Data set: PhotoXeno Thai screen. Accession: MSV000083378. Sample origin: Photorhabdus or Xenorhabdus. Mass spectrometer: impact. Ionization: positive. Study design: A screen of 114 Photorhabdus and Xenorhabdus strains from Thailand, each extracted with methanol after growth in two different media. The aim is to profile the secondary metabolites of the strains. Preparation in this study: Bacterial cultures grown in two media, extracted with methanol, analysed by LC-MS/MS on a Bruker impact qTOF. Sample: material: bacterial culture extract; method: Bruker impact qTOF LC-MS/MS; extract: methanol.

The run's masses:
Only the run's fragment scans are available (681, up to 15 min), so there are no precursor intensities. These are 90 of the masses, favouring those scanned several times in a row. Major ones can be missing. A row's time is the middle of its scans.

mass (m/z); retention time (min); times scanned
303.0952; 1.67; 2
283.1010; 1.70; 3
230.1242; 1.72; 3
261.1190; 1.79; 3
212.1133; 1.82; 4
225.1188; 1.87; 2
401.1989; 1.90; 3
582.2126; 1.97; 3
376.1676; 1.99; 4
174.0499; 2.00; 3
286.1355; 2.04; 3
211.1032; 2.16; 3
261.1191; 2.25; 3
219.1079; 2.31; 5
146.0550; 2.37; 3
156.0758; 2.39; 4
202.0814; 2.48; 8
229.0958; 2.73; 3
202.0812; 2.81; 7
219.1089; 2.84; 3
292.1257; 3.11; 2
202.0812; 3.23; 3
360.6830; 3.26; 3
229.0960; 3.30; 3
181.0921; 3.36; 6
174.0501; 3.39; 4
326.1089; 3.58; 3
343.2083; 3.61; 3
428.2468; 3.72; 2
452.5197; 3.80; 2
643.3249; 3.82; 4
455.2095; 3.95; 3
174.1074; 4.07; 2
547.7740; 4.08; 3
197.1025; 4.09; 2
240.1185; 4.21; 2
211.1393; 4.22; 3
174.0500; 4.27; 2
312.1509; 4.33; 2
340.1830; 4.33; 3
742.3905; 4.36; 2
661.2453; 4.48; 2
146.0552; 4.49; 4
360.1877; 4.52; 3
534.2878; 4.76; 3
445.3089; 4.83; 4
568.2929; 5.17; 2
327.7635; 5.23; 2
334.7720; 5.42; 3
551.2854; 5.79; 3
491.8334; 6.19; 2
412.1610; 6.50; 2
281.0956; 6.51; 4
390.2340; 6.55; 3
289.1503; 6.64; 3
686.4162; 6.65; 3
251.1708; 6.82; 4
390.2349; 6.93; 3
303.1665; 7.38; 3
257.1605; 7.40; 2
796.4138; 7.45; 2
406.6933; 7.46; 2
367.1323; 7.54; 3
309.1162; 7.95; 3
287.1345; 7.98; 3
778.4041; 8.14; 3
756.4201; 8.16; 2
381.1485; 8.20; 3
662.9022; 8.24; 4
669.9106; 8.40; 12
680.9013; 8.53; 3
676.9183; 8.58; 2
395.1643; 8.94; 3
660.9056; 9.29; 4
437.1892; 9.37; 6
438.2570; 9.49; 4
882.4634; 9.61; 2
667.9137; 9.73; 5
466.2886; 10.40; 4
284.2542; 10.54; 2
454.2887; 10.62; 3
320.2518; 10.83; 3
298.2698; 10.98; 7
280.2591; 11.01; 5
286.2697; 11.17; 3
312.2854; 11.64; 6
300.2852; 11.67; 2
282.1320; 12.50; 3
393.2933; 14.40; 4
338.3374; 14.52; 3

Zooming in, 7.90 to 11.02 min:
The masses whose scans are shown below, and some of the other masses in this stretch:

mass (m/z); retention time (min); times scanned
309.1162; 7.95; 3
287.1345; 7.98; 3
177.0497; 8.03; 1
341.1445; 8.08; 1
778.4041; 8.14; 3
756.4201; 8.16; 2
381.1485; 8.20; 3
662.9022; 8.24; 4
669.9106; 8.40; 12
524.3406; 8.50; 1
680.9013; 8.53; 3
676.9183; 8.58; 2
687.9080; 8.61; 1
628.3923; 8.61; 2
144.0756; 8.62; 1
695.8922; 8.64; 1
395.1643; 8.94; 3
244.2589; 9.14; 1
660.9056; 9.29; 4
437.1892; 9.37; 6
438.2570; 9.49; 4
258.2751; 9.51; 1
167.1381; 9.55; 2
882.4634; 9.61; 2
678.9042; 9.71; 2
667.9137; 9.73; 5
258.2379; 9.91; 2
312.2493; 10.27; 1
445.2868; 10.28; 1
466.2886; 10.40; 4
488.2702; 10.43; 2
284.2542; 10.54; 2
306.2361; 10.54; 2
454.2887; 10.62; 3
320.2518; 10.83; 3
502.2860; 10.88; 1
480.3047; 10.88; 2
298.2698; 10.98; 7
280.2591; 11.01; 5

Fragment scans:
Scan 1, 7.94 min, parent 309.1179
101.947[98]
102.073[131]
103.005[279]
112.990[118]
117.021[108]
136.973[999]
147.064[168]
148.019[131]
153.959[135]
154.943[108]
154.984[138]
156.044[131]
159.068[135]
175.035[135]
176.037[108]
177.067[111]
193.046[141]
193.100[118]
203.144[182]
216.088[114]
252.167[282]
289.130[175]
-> Precursor loses C6H10O5 to 147.064.

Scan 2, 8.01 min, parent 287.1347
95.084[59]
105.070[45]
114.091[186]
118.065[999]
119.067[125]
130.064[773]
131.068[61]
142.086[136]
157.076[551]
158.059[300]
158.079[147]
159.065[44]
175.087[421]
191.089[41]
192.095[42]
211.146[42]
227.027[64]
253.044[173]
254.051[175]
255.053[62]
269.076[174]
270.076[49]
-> Tentative formulas, best first: C16H19N2O3+, score 0.11.

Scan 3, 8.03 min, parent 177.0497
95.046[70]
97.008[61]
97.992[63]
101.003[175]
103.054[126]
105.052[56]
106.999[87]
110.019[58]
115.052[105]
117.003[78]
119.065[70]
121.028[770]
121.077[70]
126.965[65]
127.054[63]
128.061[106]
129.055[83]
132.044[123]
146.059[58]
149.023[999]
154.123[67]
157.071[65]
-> No confident match or formula.

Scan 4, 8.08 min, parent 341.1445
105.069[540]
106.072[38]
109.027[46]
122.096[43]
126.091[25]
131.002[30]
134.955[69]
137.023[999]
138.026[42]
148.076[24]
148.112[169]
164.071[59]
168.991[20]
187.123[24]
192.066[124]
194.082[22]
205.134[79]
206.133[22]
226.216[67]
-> Fragment formulas: 137.023 C7H5O3+, 105.069 C8H9+. Likely formula C19H20N2O4 ([M+H]+, ion C19H21N2O4+). Estimated probability 0.93. Class: Carboxylic acids and derivatives.

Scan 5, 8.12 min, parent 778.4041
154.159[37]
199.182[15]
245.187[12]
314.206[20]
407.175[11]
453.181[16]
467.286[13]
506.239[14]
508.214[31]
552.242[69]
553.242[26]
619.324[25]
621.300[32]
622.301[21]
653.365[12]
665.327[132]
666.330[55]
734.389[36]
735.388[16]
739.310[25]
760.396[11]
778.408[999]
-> Fragments: 760.396 C38H55N7NaO8+, 154.159 C10H20N+. Ion formula probably C38H57N7NaO9+. Estimated probability 0.59.

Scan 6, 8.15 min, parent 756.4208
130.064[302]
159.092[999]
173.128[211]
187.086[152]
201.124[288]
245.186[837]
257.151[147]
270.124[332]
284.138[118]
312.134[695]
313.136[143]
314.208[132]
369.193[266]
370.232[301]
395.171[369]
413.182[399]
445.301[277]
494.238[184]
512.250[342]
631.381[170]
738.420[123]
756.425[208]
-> Fragments: 512.250 C26H34N5O6+, 159.092 C10H11N2+, 130.064 C9H8N+. Tentatively CCC(C)C1NC(=O)C(C(C)C)NC(=O)C(C(C)O)NC(=O)C(Cc2c[nH]c3ccccc23)NC(=O)C(NC(C)=O)C(C)OC(=O)C(CC(C)C)NC1=O or a related isomer (C38H57N7O9, [M+H]+). Estimated probability 0.52. Class: Peptidomimetics.
Chance of each structure for C38H57N7O9 [M+H]+:
CCC(C)C1NC(=O)C(C(C)C)NC(=O)C(C(C)O)NC(=O)C(Cc2c[nH]c3ccccc23)NC(=O)C(NC(C)=O)C(C)OC(=O)C(CC(C)C)NC1=O: 38%
not listed: 62%

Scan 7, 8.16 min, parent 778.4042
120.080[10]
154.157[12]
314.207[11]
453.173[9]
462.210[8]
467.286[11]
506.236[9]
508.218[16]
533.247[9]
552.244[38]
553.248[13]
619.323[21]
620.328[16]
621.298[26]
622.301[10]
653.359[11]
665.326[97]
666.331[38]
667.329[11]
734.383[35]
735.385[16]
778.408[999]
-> Appears at about the same time as scan 6, and together they fit one molecule, C38H57N7O9, as [M+H]+ there and [M+Na]+ here. So this ion is probably C38H57N7NaO9+.

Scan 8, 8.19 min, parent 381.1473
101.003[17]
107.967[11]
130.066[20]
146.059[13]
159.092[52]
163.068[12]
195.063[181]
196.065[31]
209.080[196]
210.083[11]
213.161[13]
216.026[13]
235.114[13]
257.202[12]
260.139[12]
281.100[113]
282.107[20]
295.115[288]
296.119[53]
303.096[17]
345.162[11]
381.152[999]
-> Fragment formulas: 235.114 C10H19O6+, 209.080 C11H13O4+. Likely formula C17H26O8 ([M+Na]+, ion C17H26NaO8+). Estimated probability 0.95.
Chance of each structure for C17H26O8 [M+Na]+:
CC1CCC(=O)OC(C)CC(=O)OC(C)CC(=O)OC(C)CC(=O)O1 (in silico): 15%
CCC1CC(=O)OC(C)CC(=O)OC(C)CC(=O)OC(C)CC(=O)O1 (in silico): 5%
not listed: 80%

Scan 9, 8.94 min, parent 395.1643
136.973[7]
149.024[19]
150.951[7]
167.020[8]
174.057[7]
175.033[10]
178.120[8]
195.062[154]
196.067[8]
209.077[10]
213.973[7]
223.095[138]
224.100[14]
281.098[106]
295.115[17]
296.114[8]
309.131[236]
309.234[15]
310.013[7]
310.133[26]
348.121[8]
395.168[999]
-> Assigned ions: 209.077 C9H14NaO4+, 149.024 C8H5O3+. Likely formula C18H28O8 ([M+Na]+, ion C18H28NaO8+). Estimated probability 0.82. Class: Carboxylic acids and derivatives.
Chance of each structure for C18H28O8 [M+Na]+:
CC1CCCC(=O)OC(C)CC(=O)OC(C)CC(=O)OC(C)CC(=O)O1 (in silico): 15%
not listed: 85%

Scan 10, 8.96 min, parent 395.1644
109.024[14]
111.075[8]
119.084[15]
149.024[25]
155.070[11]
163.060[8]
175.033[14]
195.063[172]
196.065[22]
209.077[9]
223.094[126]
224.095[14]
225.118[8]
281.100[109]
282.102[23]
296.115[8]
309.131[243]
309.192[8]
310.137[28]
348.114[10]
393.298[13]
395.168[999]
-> Fragments: 155.070 C8H11O3+, 149.024 C8H5O3+, 109.024 C4H6NaO2+. Likely formula C18H28O8 ([M+Na]+, ion C18H28NaO8+). Estimated probability 0.81. Class: Carboxylic acids and derivatives.
Chance of each structure for C18H28O8 [M+Na]+:
CC1CCCC(=O)OC(C)CC(=O)OC(C)CC(=O)OC(C)CC(=O)O1 (in silico): 15%
not listed: 85%

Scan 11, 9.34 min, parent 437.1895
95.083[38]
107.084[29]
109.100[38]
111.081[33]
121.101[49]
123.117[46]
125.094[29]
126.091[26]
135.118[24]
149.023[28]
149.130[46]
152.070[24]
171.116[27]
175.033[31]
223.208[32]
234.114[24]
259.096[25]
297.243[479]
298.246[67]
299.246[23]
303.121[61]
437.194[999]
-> Ion formula probably C24H30NaO6+. This scan alone may not settle the call.

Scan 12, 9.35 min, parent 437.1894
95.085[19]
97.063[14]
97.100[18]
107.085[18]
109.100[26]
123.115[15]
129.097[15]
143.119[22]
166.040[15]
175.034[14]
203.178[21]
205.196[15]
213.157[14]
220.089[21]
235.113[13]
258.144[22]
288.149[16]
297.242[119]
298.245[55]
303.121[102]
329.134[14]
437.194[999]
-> Likely formula C24H30O6 ([M+Na]+, ion C24H30NaO6+). This scan alone may not settle the call. Estimated probability 0.85.
Chance of each structure for C24H30O6 [M+Na]+:
Dimethyldibenzylidene sorbitol, Cc1ccc(C2OC3COC(c4ccc(C)c(C)c4)OC3C(C(O)CO)O2)cc1C: 19%
CCc1ccc(C2OC3COC(c4ccc(CC)cc4)OC3C(C(O)CO)O2)cc1: 4%
Cc1ccc(C2OC3COC(c4ccc(C)cc4C)OC3C(C(O)CO)O2)c(C)c1: 4%
Cc1ccc(C2OCC(C3OC(c4ccc(C)c(C)c4)OC3C(O)CO)O2)cc1C: 3%
not listed: 70%

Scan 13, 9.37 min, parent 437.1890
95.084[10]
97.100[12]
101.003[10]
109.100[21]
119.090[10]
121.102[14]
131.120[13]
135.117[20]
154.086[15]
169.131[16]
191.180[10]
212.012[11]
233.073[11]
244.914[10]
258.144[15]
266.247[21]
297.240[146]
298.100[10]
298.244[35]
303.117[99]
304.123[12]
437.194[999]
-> Composition C24H30NaO6+; not identified further. This scan alone may not settle the call.

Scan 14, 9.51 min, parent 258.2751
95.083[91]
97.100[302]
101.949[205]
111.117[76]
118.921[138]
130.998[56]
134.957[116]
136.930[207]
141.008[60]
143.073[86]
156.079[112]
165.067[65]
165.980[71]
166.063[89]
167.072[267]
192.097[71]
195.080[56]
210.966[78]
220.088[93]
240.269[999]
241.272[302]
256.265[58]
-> Peaks explained: 240.269 C16H34N+, 111.117 C8H15+, 97.100 C7H13+. Ion formula probably C16H36NO+. Much of the strong signal is not assigned to this ion.

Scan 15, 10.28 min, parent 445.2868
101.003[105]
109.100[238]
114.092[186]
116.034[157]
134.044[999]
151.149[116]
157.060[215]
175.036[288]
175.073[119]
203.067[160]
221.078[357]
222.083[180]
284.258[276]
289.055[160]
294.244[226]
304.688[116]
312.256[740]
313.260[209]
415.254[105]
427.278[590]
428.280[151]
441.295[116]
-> Assigned ions: 427.278 C22H39N2O6+, 134.044 C4H8NO4+. Ion formula probably C22H41N2O7+. Estimated probability 0.68.

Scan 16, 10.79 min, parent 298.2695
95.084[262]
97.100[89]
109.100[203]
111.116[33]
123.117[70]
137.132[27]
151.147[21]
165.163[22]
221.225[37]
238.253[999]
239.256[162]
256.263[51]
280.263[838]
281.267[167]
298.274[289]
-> Likely formula C18H35NO2 ([M+H]+, ion C18H36NO2+). Estimated probability 0.71.
Chance of each structure for C18H35NO2 [M+H]+:
CC(=O)NCCCCCCCC=CCCCCCCCO (in silico): 12%
C=CCCCCCCCCCCCC(O)C(C)NC(C)=O (in silico): 3%
not listed: 85%

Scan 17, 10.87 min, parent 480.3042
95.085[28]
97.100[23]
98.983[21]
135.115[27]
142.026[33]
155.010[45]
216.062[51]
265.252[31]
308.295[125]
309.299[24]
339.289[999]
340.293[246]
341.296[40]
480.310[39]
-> Fragment formulas: 339.289 C21H39O3+, 308.295 C20H38NO+. Lipid: LPE 18:1 (C23H46NO7P, [M+H]+). Double-bond position and branching are not determined.

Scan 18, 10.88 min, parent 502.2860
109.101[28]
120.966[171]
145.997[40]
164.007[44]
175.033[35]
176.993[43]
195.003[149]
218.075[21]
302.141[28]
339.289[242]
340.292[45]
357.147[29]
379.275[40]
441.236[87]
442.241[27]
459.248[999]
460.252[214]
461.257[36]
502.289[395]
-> Comes out with scan 17, and the two masses fit one molecule, C23H46NO7P, as [M+H]+ there and [M+Na]+ here. That would make the ion C23H46NNaO7P+.

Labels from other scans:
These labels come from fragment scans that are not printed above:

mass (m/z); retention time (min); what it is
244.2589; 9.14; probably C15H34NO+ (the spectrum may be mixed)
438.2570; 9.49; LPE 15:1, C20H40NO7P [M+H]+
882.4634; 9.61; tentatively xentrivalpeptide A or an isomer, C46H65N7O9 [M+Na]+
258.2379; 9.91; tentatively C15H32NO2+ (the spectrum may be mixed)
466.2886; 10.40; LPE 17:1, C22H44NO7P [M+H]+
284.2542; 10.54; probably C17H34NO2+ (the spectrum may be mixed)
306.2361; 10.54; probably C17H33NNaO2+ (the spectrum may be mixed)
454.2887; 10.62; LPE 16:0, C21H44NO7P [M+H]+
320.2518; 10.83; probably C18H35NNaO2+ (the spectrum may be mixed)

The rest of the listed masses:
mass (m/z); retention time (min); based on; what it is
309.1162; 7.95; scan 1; unassigned
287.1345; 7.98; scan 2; unassigned
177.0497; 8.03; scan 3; unassigned
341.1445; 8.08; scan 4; probably C19H20N2O4 [M+H]+
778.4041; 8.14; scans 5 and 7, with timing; probably [M+Na]+ of the molecule that gives 756.4201 (C38H57N7O9)
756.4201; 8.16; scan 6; tentatively CCC(C)C1NC(=O)C(C(C)C)NC(=O)C(C(C)O)NC(=O)C(Cc2c[nH]c3ccccc23)NC(=O)C(NC(C)=O)C(C)OC(=O)C(CC(C)C)NC1=O or an isomer, C38H57N7O9 [M+H]+
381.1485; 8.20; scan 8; probably C17H26O8 [M+Na]+
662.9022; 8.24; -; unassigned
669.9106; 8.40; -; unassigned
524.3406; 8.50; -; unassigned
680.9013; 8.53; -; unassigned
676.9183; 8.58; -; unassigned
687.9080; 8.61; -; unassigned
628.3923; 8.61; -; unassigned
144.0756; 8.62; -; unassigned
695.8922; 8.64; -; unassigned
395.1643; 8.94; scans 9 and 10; probably C18H28O8 [M+Na]+
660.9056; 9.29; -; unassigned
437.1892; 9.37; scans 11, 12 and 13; probably C24H30O6 [M+Na]+
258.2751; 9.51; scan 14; tentatively C16H36NO+ (the spectrum may be mixed)
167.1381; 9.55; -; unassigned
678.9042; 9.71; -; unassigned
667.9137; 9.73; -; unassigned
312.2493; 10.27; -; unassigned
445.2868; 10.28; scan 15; tentatively C22H41N2O7+
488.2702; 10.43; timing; probably [M+Na]+ of the molecule that gives 466.2886 (LPE 17:1)
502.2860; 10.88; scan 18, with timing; probably [M+Na]+ of the molecule that gives 480.3047 (LPE 18:1)
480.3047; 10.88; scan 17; LPE 18:1, C23H46NO7P [M+H]+
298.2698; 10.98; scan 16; probably C18H35NO2 [M+H]+
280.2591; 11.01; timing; probably [M+H-H2O]+ of the molecule that gives 298.2698 (C18H35NO2)

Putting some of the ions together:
- At 8.16 min, 2 masses probably come from one molecule, tentatively CCC(C)C1NC(=O)C(C(C)C)NC(=O)C(C(C)O)NC(=O)C(Cc2c[nH]c3ccccc23)NC(=O)C(NC(C)=O)C(C)OC(=O)C(CC(C)C)NC1=O or an isomer (C38H57N7O9): 756.4201 [M+H]+ and 778.4041 [M+Na]+.
- At 10.40 min, 2 masses probably come from one molecule, LPE 17:1 (C22H44NO7P): 466.2886 [M+H]+ and 488.2702 [M+Na]+.
- At 10.88 min, 2 masses probably come from one molecule, LPE 18:1 (C23H46NO7P): 480.3047 [M+H]+ and 502.2860 [M+Na]+.
- At 10.98 min, 2 masses probably come from one molecule, C18H35NO2: 298.2698 [M+H]+ and 280.2591 [M+H-H2O]+.